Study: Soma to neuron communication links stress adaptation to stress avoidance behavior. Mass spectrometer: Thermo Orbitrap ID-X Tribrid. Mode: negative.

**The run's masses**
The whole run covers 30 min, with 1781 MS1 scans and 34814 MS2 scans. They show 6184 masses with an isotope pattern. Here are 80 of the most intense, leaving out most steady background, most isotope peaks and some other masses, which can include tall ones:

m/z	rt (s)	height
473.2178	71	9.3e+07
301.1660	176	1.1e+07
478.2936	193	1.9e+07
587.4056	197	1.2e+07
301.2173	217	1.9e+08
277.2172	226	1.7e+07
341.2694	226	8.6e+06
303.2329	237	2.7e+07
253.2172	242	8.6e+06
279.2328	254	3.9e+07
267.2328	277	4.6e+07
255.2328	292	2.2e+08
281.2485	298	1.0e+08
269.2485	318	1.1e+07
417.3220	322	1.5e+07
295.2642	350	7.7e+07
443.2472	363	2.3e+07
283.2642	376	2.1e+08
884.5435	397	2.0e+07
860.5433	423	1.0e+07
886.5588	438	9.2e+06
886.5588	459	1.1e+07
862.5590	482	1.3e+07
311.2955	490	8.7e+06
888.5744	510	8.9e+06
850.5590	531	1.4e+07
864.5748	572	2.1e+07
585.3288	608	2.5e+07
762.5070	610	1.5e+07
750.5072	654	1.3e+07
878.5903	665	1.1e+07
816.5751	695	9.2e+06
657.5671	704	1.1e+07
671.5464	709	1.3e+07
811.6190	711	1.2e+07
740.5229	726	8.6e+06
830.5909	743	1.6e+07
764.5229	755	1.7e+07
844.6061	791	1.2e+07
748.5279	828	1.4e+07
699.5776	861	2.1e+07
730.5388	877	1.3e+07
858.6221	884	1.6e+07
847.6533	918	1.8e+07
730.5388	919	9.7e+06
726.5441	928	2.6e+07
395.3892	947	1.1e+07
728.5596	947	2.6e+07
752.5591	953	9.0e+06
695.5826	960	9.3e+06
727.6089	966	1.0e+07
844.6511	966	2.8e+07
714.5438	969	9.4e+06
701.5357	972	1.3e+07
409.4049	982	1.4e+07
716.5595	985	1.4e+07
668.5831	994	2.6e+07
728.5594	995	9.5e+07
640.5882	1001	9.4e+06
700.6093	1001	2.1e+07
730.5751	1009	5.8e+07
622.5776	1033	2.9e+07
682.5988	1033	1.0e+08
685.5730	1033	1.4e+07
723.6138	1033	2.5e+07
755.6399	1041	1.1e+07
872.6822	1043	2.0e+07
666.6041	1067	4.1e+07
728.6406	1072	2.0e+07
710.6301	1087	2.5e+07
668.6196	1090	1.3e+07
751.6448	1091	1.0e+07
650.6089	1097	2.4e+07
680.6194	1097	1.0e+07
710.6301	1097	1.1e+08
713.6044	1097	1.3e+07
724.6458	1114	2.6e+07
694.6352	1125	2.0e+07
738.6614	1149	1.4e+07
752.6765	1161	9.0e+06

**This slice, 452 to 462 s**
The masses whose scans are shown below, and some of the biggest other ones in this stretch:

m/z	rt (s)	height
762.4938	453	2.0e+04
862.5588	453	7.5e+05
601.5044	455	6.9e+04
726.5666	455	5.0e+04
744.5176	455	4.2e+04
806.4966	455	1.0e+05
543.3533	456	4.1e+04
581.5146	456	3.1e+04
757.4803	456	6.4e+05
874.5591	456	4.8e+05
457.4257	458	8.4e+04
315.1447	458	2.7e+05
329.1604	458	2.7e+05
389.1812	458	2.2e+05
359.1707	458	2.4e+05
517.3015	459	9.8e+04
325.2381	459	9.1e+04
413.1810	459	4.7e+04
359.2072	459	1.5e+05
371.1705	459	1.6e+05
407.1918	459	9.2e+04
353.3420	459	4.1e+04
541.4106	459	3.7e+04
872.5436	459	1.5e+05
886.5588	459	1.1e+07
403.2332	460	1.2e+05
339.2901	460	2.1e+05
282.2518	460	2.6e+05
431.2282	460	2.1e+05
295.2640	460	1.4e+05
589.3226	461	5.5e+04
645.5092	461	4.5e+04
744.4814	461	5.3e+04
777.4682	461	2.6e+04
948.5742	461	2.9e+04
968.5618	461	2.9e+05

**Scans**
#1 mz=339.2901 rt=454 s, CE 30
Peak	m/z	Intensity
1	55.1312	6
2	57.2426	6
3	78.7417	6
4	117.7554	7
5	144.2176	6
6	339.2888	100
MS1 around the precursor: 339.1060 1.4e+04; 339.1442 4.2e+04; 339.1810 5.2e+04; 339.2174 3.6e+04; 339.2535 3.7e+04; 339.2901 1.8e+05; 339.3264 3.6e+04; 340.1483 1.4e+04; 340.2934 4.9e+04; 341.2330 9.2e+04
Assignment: Tentative composition C21H39O3-. A better scan would help confirm this. The spectrum may be mixed.

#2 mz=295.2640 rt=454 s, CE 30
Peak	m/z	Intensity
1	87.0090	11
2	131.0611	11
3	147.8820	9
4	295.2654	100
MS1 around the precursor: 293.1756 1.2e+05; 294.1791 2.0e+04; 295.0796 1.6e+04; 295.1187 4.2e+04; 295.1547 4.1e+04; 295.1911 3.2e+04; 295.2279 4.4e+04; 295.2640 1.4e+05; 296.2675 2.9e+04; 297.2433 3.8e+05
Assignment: Tentative composition C19H35O2-. The spectrum may be mixed.

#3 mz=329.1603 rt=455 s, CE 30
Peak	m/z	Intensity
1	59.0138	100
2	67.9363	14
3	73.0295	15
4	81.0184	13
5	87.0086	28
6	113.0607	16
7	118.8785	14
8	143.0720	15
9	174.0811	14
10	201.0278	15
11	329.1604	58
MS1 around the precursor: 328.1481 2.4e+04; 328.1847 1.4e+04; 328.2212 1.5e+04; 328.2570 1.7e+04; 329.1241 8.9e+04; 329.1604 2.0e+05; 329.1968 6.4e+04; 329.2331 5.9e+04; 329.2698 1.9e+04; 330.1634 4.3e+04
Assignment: Tentative composition C16H25O7-. A better scan would help confirm this. Confidence 0.87. The spectrum may be mixed.
Assigned peaks: 329.1604: C16H25O7- precursor; 143.0720: C7H11O3-; 113.0607: C6H9O2-; 87.0086: C3H3O3-; 73.0295: C3H5O2-; 59.0138: C2H3O2-

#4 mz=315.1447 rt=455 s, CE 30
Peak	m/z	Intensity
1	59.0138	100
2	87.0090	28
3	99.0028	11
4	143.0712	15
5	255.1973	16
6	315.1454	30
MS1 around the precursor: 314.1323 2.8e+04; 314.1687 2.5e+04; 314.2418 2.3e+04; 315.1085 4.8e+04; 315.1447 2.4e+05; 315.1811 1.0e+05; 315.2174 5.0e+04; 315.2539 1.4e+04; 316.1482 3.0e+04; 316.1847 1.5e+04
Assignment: Tentative composition C15H23O7-. Confidence 0.57.
Assigned peaks: 315.1454: C15H23O7- precursor; 143.0712: C7H11O3-; 87.0090: C3H3O3-; 59.0138: C2H3O2-

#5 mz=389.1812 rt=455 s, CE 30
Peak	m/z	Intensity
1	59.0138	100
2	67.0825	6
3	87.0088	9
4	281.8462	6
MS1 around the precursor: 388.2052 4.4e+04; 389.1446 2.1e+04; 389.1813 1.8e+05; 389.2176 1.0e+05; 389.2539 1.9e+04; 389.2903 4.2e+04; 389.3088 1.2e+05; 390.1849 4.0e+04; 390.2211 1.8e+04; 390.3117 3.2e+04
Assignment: The ion is C18H29O9-. Confidence 0.96.
Assigned peaks: 87.0088: C3H3O3-; 59.0138: C2H3O2-

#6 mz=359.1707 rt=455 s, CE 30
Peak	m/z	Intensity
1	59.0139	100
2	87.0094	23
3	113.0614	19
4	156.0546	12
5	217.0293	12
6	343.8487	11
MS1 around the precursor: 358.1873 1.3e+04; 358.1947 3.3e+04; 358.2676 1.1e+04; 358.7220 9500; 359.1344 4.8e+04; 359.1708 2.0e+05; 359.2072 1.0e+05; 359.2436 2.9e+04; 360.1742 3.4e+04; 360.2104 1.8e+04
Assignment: The ion is C17H27O8-. Confidence 0.98.
Assigned peaks: 113.0614: C6H9O2-; 87.0094: C3H3O3-; 59.0139: C2H3O2-

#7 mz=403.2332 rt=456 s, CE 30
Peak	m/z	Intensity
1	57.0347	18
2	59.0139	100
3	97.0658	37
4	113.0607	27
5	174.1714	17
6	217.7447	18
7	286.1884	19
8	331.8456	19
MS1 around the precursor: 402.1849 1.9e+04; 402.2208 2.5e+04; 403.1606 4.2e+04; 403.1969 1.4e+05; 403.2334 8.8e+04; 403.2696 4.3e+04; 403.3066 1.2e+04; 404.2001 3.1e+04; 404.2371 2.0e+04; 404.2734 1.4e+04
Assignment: The ion is C20H35O8-. Confidence 0.98.
Assigned peaks: 113.0607: C6H9O2-; 97.0658: C6H9O-; 59.0139: C2H3O2-; 57.0347: C3H5O-

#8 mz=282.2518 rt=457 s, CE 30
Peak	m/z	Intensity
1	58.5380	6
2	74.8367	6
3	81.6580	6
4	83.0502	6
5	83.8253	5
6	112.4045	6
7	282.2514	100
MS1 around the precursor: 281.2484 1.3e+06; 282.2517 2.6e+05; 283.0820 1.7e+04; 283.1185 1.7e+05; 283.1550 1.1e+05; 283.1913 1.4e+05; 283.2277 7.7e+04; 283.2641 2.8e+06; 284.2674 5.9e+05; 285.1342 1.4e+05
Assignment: The ion is C18H33O2-. What was isolated is the M+1 isotope of that ion.

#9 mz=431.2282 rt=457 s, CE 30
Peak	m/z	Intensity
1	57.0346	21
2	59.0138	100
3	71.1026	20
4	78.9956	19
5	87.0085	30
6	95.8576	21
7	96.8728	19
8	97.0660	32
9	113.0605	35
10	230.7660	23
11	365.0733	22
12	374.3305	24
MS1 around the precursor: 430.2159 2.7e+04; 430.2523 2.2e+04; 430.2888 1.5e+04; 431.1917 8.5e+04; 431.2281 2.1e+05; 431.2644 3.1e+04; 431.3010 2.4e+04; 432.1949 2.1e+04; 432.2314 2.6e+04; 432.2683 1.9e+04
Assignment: Tentative composition C21H35O9-. Confidence 0.68.
Assigned peaks: 113.0605: C6H9O2-; 97.0660: C6H9O-; 87.0085: C3H3O3-; 59.0138: C2H3O2-; 57.0346: C3H5O-

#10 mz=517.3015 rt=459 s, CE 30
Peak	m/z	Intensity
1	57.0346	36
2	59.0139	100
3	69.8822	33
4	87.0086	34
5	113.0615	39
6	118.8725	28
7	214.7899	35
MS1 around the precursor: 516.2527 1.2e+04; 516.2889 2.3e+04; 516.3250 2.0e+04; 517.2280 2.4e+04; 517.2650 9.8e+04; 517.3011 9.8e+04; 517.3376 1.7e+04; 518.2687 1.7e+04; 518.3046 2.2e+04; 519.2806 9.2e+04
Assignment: Tentative composition C26H45O10-. Another ion of the same compound would help confirm this. Confidence 0.80. The spectrum may be mixed.
Assigned peaks: 113.0615: C6H9O2-; 87.0086: C3H3O3-; 59.0139: C2H3O2-; 57.0346: C3H5O-

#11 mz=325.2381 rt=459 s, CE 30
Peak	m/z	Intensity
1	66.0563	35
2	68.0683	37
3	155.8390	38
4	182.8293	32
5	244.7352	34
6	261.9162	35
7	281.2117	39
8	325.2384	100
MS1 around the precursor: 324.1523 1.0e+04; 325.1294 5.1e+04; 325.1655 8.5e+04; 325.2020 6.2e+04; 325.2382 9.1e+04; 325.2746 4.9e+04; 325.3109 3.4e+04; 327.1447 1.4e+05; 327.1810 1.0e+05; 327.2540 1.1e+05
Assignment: Tentative composition C19H33O4-. The spectrum may be mixed.

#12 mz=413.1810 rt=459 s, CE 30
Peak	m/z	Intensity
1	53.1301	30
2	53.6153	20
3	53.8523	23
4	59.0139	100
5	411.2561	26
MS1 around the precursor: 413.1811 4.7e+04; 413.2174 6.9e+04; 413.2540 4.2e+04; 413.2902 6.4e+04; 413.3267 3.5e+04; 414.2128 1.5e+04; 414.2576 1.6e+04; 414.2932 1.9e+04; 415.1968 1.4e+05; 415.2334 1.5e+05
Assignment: Tentative composition C20H29O9-. A better scan would help confirm this. Confidence 0.85. The spectrum may be mixed.
Assigned peaks: 59.0139: C2H3O2-

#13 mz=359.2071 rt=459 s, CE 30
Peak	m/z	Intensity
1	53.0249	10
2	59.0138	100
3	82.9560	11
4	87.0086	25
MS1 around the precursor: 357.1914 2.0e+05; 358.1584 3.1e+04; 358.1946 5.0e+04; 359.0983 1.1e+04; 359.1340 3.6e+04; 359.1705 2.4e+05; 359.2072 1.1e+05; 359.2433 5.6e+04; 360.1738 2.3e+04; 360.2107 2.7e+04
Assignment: Tentative composition C18H31O7-. Confidence 0.90. The spectrum may be mixed.
Assigned peaks: 87.0086: C3H3O3-; 59.0138: C2H3O2-

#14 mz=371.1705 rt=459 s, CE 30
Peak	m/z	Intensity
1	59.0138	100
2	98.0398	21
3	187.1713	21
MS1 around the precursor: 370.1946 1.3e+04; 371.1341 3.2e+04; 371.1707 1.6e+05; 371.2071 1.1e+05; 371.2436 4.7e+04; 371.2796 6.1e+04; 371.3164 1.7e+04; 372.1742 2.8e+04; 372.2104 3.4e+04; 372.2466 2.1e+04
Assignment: Tentative composition C18H27O8-. Confidence 0.87. The spectrum may be mixed.
Assigned peaks: 187.1713: C11H23O2-; 59.0138: C2H3O2-

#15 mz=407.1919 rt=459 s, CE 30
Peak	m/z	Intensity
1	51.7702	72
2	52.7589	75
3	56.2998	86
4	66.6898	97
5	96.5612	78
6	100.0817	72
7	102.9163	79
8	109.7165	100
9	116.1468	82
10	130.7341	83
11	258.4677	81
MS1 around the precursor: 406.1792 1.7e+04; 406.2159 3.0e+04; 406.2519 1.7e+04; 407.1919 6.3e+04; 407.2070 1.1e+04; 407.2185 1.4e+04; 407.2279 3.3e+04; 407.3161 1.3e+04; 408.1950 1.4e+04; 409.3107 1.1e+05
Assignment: Tentative composition C18H31O10-. Another ion of the same compound would help confirm this. Much of the strong signal is not assigned to this ion. The spectrum may be mixed.

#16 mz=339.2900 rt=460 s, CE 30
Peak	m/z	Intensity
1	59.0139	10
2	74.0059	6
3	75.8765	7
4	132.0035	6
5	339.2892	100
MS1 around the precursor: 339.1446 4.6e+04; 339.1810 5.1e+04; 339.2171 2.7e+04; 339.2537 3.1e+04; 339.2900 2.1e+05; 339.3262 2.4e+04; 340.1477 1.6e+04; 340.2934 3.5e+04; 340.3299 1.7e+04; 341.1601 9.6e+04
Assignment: Tentative composition C21H39O3-.

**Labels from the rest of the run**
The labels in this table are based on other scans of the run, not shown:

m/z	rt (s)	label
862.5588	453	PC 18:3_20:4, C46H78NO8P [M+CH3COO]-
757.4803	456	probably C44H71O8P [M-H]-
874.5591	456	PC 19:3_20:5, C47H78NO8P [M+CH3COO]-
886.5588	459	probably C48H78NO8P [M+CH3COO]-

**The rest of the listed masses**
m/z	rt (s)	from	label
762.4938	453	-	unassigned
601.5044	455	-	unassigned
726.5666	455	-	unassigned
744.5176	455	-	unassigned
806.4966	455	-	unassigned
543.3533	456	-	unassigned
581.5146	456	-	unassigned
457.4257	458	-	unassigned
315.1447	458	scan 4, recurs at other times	tentatively C15H23O7- (perhaps background, or a peak's tail)
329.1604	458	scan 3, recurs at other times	tentatively C16H25O7- (the spectrum may be mixed) (perhaps background, or a peak's tail)
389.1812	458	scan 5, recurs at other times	C18H29O9- (perhaps background, or a peak's tail)
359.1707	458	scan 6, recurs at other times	C17H27O8- (perhaps background, or a peak's tail)
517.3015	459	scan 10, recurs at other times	tentatively C26H45O10- (the spectrum may be mixed) (perhaps background, or a peak's tail)
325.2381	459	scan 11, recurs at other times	tentatively C19H33O4- (the spectrum may be mixed) (perhaps background, or a peak's tail)
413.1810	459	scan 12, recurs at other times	tentatively C20H29O9- (the spectrum may be mixed) (perhaps background, or a peak's tail)
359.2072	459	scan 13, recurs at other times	tentatively C18H31O7- (the spectrum may be mixed) (perhaps background, or a peak's tail)
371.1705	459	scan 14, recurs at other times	tentatively C18H27O8- (the spectrum may be mixed) (perhaps background, or a peak's tail)
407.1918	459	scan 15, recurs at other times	tentatively C18H31O10- (the spectrum may be mixed) (perhaps background, or a peak's tail)
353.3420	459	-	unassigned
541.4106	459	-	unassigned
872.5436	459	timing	probably [M+HCOO]- of the molecule that gives 886.5588 (C48H78NO8P)
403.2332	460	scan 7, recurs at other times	C20H35O8- (perhaps background, or a peak's tail)
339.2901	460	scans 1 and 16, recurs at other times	tentatively C21H39O3- (the spectrum may be mixed) (perhaps background, or a peak's tail)
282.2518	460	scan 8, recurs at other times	perhaps an isotope peak of C18H33O2- (perhaps background, or a peak's tail)
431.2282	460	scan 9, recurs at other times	tentatively C21H35O9- (perhaps background, or a peak's tail)
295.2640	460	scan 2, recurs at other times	tentatively C19H35O2- (the spectrum may be mixed) (perhaps background, or a peak's tail)
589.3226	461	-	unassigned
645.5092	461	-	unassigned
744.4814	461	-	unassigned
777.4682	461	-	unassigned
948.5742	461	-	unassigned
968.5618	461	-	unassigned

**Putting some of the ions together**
- At 459 s, 2 masses probably come from one molecule, C48H78NO8P: 886.5588 [M+CH3COO]- and 872.5436 [M+HCOO]-.